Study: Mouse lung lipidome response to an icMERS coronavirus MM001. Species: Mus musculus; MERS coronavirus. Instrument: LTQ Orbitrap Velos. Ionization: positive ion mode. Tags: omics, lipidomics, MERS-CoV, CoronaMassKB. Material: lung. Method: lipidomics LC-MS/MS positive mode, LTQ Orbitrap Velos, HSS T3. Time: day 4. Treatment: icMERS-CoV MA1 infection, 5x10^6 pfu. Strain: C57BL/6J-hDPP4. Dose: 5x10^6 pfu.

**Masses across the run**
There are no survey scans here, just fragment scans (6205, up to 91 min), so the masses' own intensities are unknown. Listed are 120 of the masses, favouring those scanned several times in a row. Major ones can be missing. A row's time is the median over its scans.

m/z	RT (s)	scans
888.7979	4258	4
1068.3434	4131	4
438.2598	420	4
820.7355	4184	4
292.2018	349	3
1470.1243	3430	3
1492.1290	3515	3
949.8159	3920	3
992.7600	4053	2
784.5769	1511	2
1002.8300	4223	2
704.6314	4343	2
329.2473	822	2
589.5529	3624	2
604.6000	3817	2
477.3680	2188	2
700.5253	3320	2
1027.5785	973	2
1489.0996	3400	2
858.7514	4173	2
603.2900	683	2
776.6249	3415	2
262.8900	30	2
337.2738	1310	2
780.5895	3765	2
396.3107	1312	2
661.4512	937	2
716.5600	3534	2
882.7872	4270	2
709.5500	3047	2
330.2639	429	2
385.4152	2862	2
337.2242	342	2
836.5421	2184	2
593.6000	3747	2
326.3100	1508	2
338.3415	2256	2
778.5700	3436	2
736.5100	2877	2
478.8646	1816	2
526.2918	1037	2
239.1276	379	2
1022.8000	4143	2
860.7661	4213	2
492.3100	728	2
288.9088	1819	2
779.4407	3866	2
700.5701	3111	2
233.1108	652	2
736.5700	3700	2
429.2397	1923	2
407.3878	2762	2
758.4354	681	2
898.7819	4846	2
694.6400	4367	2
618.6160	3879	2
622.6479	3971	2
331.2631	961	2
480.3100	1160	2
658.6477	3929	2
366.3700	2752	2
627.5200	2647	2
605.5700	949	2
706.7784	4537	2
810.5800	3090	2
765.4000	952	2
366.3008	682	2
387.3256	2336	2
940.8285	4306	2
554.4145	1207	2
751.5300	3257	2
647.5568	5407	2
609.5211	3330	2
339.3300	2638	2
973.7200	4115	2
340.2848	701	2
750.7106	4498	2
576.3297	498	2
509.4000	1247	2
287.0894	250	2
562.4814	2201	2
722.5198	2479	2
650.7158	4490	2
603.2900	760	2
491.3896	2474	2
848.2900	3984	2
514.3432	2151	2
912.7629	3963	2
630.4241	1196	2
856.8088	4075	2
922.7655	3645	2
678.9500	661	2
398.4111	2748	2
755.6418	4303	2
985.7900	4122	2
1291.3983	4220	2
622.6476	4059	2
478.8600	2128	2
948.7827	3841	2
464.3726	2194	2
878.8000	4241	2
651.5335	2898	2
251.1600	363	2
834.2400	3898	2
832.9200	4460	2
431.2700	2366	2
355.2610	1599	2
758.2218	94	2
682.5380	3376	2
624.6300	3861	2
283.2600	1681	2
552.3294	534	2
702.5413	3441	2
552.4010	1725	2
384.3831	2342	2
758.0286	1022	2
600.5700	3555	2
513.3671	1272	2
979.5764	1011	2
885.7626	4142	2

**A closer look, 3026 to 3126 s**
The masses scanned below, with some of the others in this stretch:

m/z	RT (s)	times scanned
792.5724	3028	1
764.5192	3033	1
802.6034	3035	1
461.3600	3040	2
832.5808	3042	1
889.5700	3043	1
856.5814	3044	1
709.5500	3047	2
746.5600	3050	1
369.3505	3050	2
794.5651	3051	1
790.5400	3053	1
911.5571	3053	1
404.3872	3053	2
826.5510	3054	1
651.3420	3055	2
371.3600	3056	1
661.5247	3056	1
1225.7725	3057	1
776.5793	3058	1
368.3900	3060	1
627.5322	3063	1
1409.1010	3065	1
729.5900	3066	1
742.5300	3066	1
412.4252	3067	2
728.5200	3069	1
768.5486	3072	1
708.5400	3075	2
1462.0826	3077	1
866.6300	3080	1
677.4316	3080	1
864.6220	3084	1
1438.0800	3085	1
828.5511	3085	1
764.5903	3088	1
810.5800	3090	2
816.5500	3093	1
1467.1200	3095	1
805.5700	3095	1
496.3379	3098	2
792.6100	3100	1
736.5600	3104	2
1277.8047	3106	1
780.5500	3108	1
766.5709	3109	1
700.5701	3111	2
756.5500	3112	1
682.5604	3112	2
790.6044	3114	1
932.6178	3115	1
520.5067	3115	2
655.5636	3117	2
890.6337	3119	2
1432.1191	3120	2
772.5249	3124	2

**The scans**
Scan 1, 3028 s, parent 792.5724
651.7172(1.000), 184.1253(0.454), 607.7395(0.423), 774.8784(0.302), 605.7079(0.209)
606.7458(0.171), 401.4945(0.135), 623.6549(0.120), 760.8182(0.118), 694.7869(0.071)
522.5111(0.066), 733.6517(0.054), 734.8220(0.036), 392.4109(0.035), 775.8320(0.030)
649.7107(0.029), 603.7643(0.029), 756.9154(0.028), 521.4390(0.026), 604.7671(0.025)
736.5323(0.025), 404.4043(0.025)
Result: Best ion formula, uncertain: C42H83NO10P+. Some main peaks are unassigned, so the spectrum may be mixed.

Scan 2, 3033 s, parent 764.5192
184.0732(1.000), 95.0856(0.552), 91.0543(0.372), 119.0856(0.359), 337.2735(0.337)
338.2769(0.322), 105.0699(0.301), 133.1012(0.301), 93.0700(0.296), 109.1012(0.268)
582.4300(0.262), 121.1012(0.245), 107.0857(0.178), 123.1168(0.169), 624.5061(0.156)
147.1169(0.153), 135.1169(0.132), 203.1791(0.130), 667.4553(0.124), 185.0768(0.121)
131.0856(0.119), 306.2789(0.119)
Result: Ion formula C43H75NO8P+; adduct and structure open. Confidence 0.97. Likely class: Glycerophospholipids.
Annotated peaks: m/z 91.0543 C7H7+ | m/z 93.0700 C7H9+ | m/z 95.0856 C7H11+ | m/z 105.0699 C8H9+ | m/z 107.0857 C8H11+ | m/z 109.1012 C8H13+ | m/z 119.0856 C9H11+ | m/z 121.1012 C9H13+ | m/z 123.1168 C9H15+ | m/z 131.0856 C10H11+ | m/z 133.1012 C10H13+ | m/z 135.1169 C10H15+ | m/z 147.1169 C11H15+ | m/z 184.0732 C5H15NO4P+ | m/z 203.1791 C15H23+ | m/z 306.2789 C20H36NO+ | m/z 337.2735 C21H37O3+

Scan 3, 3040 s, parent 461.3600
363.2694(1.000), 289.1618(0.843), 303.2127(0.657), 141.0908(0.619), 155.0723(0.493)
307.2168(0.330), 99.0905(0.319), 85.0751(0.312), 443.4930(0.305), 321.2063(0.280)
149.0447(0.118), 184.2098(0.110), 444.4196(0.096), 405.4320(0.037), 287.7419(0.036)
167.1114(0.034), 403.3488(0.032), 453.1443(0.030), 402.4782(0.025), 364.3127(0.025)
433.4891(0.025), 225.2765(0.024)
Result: Small ions: 99.0905 C5H11N2+, 85.0751 C4H9N2+.

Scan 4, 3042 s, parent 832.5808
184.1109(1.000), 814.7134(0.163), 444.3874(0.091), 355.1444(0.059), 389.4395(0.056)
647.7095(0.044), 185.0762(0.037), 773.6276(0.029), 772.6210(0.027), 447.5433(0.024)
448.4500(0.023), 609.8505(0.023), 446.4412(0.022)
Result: Tentatively the lipid PC 40:7 (C48H82NO8P, [M+H]+). This scan alone may not settle the call. Confidence 0.59.
Annotated peaks: m/z 355.1444 C21H24O3P+

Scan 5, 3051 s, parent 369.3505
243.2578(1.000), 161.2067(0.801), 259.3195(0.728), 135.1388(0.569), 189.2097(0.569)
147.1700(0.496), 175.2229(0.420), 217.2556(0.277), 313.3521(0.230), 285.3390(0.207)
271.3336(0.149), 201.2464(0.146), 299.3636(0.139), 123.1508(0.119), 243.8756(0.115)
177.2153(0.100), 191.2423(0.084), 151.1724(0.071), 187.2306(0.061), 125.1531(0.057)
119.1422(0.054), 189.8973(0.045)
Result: Ion formula C27H45+; adduct and structure open. This scan alone may not settle the call. Some main peaks are unassigned, so the spectrum may be mixed.

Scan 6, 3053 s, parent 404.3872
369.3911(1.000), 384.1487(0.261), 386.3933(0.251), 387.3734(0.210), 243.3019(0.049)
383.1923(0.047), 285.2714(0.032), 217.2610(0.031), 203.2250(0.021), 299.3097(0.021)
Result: Ion formula C27H50NO+; adduct and structure open. This scan alone may not settle the call. Some main peaks are unassigned, so the spectrum may be mixed.

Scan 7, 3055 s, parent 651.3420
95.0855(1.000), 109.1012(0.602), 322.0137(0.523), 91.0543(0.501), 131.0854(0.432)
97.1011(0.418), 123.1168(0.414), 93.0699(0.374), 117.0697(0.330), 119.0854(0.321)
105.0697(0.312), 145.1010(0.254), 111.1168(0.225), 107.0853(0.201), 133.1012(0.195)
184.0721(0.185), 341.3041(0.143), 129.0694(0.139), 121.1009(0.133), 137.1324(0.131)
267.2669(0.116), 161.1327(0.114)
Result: Small ions: 161.1327 C12H17+, 145.1010 C11H13+, 137.1324 C10H17+, 133.1012 C10H13+, 131.0854 C10H11+, 129.0694 C10H9+, 123.1168 C9H15+, 121.1009 C9H13+, 119.0854 C9H11+, 117.0697 C9H9+, 111.1168 C8H15+, 109.1012 C8H13+, 107.0853 C8H11+, 105.0697 C8H9+, 97.1011 C7H13+, 95.0855 C7H11+, 93.0699 C7H9+, 91.0543 C7H7+.

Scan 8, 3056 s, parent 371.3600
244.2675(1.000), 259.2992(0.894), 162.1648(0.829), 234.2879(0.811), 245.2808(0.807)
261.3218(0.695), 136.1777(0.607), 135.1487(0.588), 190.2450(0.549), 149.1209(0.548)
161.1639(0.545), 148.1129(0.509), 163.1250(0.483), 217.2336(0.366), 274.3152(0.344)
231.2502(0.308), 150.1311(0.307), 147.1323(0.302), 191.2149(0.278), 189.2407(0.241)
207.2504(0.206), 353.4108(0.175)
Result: Small ions: 161.1639 C8H21N2O+, 148.1129 C10H14N+.

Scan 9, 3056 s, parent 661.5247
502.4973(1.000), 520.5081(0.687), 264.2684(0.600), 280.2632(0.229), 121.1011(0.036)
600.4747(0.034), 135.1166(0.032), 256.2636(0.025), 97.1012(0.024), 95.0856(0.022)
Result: Probably PE-Cer 34:1;O2, C36H73N2O6P, as [M+H]+. Confidence 0.83.
Annotated peaks: m/z 264.2684 C18H34N+ | m/z 280.2632 C18H34NO+ | m/z 502.4973 C34H64NO+ | m/z 520.5081 C34H66NO2+ (C2H8NO4P lost)

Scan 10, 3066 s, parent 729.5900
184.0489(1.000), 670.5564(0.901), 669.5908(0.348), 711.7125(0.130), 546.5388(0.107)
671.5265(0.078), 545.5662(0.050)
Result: Formula candidates: C41H82N2O6P+ 0.26.

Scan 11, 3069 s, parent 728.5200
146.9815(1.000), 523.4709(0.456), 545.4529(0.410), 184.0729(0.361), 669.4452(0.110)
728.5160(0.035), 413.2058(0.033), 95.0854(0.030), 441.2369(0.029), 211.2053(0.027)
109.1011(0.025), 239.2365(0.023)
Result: C38H76NNaO8P+; most likely C38H76NO8P as [M+Na]+. No structure assigned. Confidence 0.90. Likely class: Glycerophospholipids.
Annotated peaks: m/z 146.9815 C2H5NaO4P+ | m/z 669.4452 C35H67NaO8P+ (C3H9N lost) | m/z 728.5160 C38H76NNaO8P+ (precursor)

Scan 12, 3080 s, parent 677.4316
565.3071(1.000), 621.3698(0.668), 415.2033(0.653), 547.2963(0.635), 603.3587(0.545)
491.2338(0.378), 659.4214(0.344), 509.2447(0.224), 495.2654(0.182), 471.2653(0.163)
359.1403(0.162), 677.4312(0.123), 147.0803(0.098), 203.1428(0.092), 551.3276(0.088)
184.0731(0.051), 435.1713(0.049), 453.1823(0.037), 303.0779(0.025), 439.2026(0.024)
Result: Best ion formula, uncertain: C42H62O5P+. Confidence 0.51.
Annotated peaks: m/z 147.0803 C10H11O+ | m/z 203.1428 C14H19O+ | m/z 415.2033 C24H32O4P+ | m/z 435.1713 C26H28O4P+ | m/z 471.2653 C28H40O4P+ | m/z 491.2338 C30H36O4P+ (C12H26O lost) | m/z 495.2654 C30H40O4P+ (C12H22O lost) | m/z 509.2447 C30H38O5P+ (C12H24 lost) | m/z 547.2963 C34H44O4P+ (C8H18O lost) | m/z 551.3276 C34H48O4P+ (C8H14O lost) | m/z 565.3071 C34H46O5P+ (C8H16 lost) | m/z 603.3587 C38H52O4P+ (C4H10O lost) | m/z 621.3698 C38H54O5P+ (C4H8 lost) | m/z 659.4214 C42H60O4P+ (H2O lost) | m/z 677.4312 C42H62O5P+ (precursor)

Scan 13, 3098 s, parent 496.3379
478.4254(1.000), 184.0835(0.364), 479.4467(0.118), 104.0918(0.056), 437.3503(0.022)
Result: Ion formula C24H51NO7P+; adduct and structure open. Some main peaks are unassigned, so the spectrum may be mixed.

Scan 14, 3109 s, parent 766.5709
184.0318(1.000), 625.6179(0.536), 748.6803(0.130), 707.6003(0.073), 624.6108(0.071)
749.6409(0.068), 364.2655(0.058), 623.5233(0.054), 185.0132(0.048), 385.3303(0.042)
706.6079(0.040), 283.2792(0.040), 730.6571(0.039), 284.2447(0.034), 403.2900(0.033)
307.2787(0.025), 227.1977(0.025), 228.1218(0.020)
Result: Best ion formula, uncertain: C44H81NO7P+. Confidence 0.51.
Annotated peaks: m/z 364.2655 C25H34NO+ | m/z 385.3303 C23H45O4+ | m/z 624.6108 C43H78NO+ (CH3O6P lost) | m/z 625.6179 C43H79NO+•

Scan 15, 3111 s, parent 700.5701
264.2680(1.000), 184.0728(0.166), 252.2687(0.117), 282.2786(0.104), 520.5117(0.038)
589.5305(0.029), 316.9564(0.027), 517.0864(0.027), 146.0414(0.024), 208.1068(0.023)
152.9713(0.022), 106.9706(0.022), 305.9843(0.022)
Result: Fragments are those of a hexosylceramide. Mass fits HexCer 18:1;O2/16:0, C40H77NO8, as [M+H]+.
Annotated peaks: m/z 252.2687 C17H34N+ | m/z 264.2680 C18H34N+ | m/z 282.2786 C18H36NO+

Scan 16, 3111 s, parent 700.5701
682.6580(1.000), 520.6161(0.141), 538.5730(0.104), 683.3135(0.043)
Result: Ion formula C40H78NO8+; adduct and structure open. This scan alone may not settle the call. Some main peaks are unassigned, so the spectrum may be mixed.

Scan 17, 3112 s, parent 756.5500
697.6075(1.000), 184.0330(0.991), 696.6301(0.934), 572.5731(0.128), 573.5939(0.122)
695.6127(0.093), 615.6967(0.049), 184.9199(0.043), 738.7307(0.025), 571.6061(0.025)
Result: Best ion formula, uncertain: C42H79NO8P+. Some main peaks are unassigned, so the spectrum may be mixed.

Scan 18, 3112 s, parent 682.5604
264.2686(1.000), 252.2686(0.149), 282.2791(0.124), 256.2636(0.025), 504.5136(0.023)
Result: Probably HexCer 34:1;O2, C40H77NO8, as [M+H-H2O]+. Confidence 0.81.
Annotated peaks: m/z 252.2686 C17H34N+ | m/z 264.2686 C18H34N+ | m/z 282.2791 C18H36NO+

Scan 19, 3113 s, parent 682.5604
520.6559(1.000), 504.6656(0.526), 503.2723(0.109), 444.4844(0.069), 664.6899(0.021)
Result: Ion formula C40H76NO7+; adduct and structure open. This scan alone may not settle the call. Some main peaks are unassigned, so the spectrum may be mixed.

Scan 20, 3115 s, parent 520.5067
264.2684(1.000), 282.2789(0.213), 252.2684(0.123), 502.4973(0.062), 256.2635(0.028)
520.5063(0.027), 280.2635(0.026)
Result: Cer 18:1;O2/16:0, C34H67NO3, [M+H-H2O]+; ceramide by its class-specific fragments. Double-bond positions are not determined.
Annotated peaks: m/z 252.2684 C17H34N+ | m/z 264.2684 C18H34N+ | m/z 282.2789 C18H36NO+ | m/z 502.4973 C34H64NO+ (H2O lost) | m/z 520.5063 C34H66NO2+ (precursor)

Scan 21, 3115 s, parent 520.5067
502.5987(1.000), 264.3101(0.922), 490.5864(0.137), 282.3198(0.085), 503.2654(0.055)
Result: Ion formula C34H66NO2+; adduct and structure open. This scan alone may not settle the call. Some main peaks are unassigned, so the spectrum may be mixed.

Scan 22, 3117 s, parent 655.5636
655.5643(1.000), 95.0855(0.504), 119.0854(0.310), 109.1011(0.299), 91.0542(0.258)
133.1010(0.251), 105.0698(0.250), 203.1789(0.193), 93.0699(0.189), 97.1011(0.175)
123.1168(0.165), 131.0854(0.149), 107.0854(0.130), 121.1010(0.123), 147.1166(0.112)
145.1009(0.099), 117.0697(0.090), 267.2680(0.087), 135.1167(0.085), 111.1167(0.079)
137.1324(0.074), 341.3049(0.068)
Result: C43H75O4+; most likely C43H76O5 as [M+H-H2O]+. No structure assigned. Confidence 0.97. Likely class: Glycerolipids.
Annotated peaks: m/z 91.0542 C7H7+ | m/z 93.0699 C7H9+ | m/z 95.0855 C7H11+ | m/z 97.1011 C7H13+ | m/z 105.0698 C8H9+ | m/z 107.0854 C8H11+ | m/z 109.1011 C8H13+ | m/z 111.1167 C8H15+ | m/z 117.0697 C9H9+ | m/z 119.0854 C9H11+ | m/z 121.1010 C9H13+ | m/z 123.1168 C9H15+ | m/z 131.0854 C10H11+ | m/z 133.1010 C10H13+ | m/z 135.1167 C10H15+ | m/z 137.1324 C10H17+ | m/z 145.1009 C11H13+ | m/z 147.1166 C11H15+ | m/z 203.1789 C15H23+ | m/z 267.2680 C18H35O+ | m/z 341.3049 C21H41O3+ | m/z 655.5643 C43H75O4+ (precursor)

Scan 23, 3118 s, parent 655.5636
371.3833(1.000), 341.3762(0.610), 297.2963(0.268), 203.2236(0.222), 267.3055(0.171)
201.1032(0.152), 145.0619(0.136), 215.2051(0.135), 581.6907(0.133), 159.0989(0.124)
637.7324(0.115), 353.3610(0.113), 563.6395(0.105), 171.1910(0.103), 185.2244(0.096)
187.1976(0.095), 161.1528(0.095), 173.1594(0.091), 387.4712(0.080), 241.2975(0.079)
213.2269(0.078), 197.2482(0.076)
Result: Ion formula C43H75O4+; adduct and structure open. This scan alone may not settle the call.

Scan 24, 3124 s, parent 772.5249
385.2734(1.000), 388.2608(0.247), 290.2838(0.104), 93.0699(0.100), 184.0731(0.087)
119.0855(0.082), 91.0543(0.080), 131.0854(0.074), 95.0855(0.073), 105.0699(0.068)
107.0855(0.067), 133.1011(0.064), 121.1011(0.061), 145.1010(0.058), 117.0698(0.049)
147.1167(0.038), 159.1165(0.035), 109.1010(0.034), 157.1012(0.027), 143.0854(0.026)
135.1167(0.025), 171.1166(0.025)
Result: C45H75NO7P+; most likely C45H74NO7P as [M+H]+. No structure assigned. Confidence 0.94. Likely class: Glycerophospholipids.
Annotated peaks: m/z 91.0543 C7H7+ | m/z 93.0699 C7H9+ | m/z 95.0855 C7H11+ | m/z 105.0699 C8H9+ | m/z 107.0855 C8H11+ | m/z 117.0698 C9H9+ | m/z 119.0855 C9H11+ | m/z 121.1011 C9H13+ | m/z 131.0854 C10H11+ | m/z 133.1011 C10H13+ | m/z 145.1010 C11H13+ | m/z 184.0731 C5H15NO4P+ | m/z 290.2838 C20H36N+

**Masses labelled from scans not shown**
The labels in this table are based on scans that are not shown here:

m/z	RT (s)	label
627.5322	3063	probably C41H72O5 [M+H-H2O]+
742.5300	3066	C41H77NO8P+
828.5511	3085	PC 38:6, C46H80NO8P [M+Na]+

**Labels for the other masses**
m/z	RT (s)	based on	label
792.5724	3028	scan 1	tentatively C42H83NO10P+ (the spectrum may be mixed)
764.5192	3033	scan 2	C43H75NO8P+
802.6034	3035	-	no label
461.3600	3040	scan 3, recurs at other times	no label (perhaps background, or a peak's tail)
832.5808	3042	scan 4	tentatively PC 40:7, C48H82NO8P [M+H]+
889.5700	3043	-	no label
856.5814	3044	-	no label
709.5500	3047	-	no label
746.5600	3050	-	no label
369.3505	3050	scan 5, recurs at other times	probably C27H45+ (the spectrum may be mixed) (perhaps background, or a peak's tail)
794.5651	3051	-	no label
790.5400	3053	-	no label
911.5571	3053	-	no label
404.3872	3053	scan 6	probably C27H50NO+ (the spectrum may be mixed)
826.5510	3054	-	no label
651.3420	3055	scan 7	no label
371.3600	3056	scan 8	no label
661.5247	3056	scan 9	likely PE-Cer 34:1;O2, C36H73N2O6P [M+H]+
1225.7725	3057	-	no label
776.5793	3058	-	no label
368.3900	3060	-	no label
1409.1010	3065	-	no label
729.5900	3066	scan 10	no label
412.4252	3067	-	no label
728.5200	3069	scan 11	probably C38H76NO8P [M+Na]+
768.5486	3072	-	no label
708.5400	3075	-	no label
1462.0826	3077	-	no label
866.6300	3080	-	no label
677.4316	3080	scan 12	tentatively C42H62O5P+
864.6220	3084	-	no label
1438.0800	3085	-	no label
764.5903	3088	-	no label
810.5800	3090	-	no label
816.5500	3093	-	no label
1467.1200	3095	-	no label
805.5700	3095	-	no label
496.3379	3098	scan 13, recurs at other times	probably C24H51NO7P+ (the spectrum may be mixed) (perhaps background, or a peak's tail)
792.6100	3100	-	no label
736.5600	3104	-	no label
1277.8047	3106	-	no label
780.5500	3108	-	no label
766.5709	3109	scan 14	tentatively C44H81NO7P+
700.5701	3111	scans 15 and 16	HexCer 18:1;O2/16:0, C40H77NO8 [M+H]+
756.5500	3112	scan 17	tentatively C42H79NO8P+ (the spectrum may be mixed)
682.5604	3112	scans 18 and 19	likely HexCer 34:1;O2, C40H77NO8 [M+H-H2O]+
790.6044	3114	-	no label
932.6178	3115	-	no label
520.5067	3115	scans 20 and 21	Cer 18:1;O2/16:0, C34H67NO3 [M+H-H2O]+
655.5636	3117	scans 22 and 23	probably C43H76O5 [M+H-H2O]+
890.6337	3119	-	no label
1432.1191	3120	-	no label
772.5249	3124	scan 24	probably C45H74NO7P [M+H]+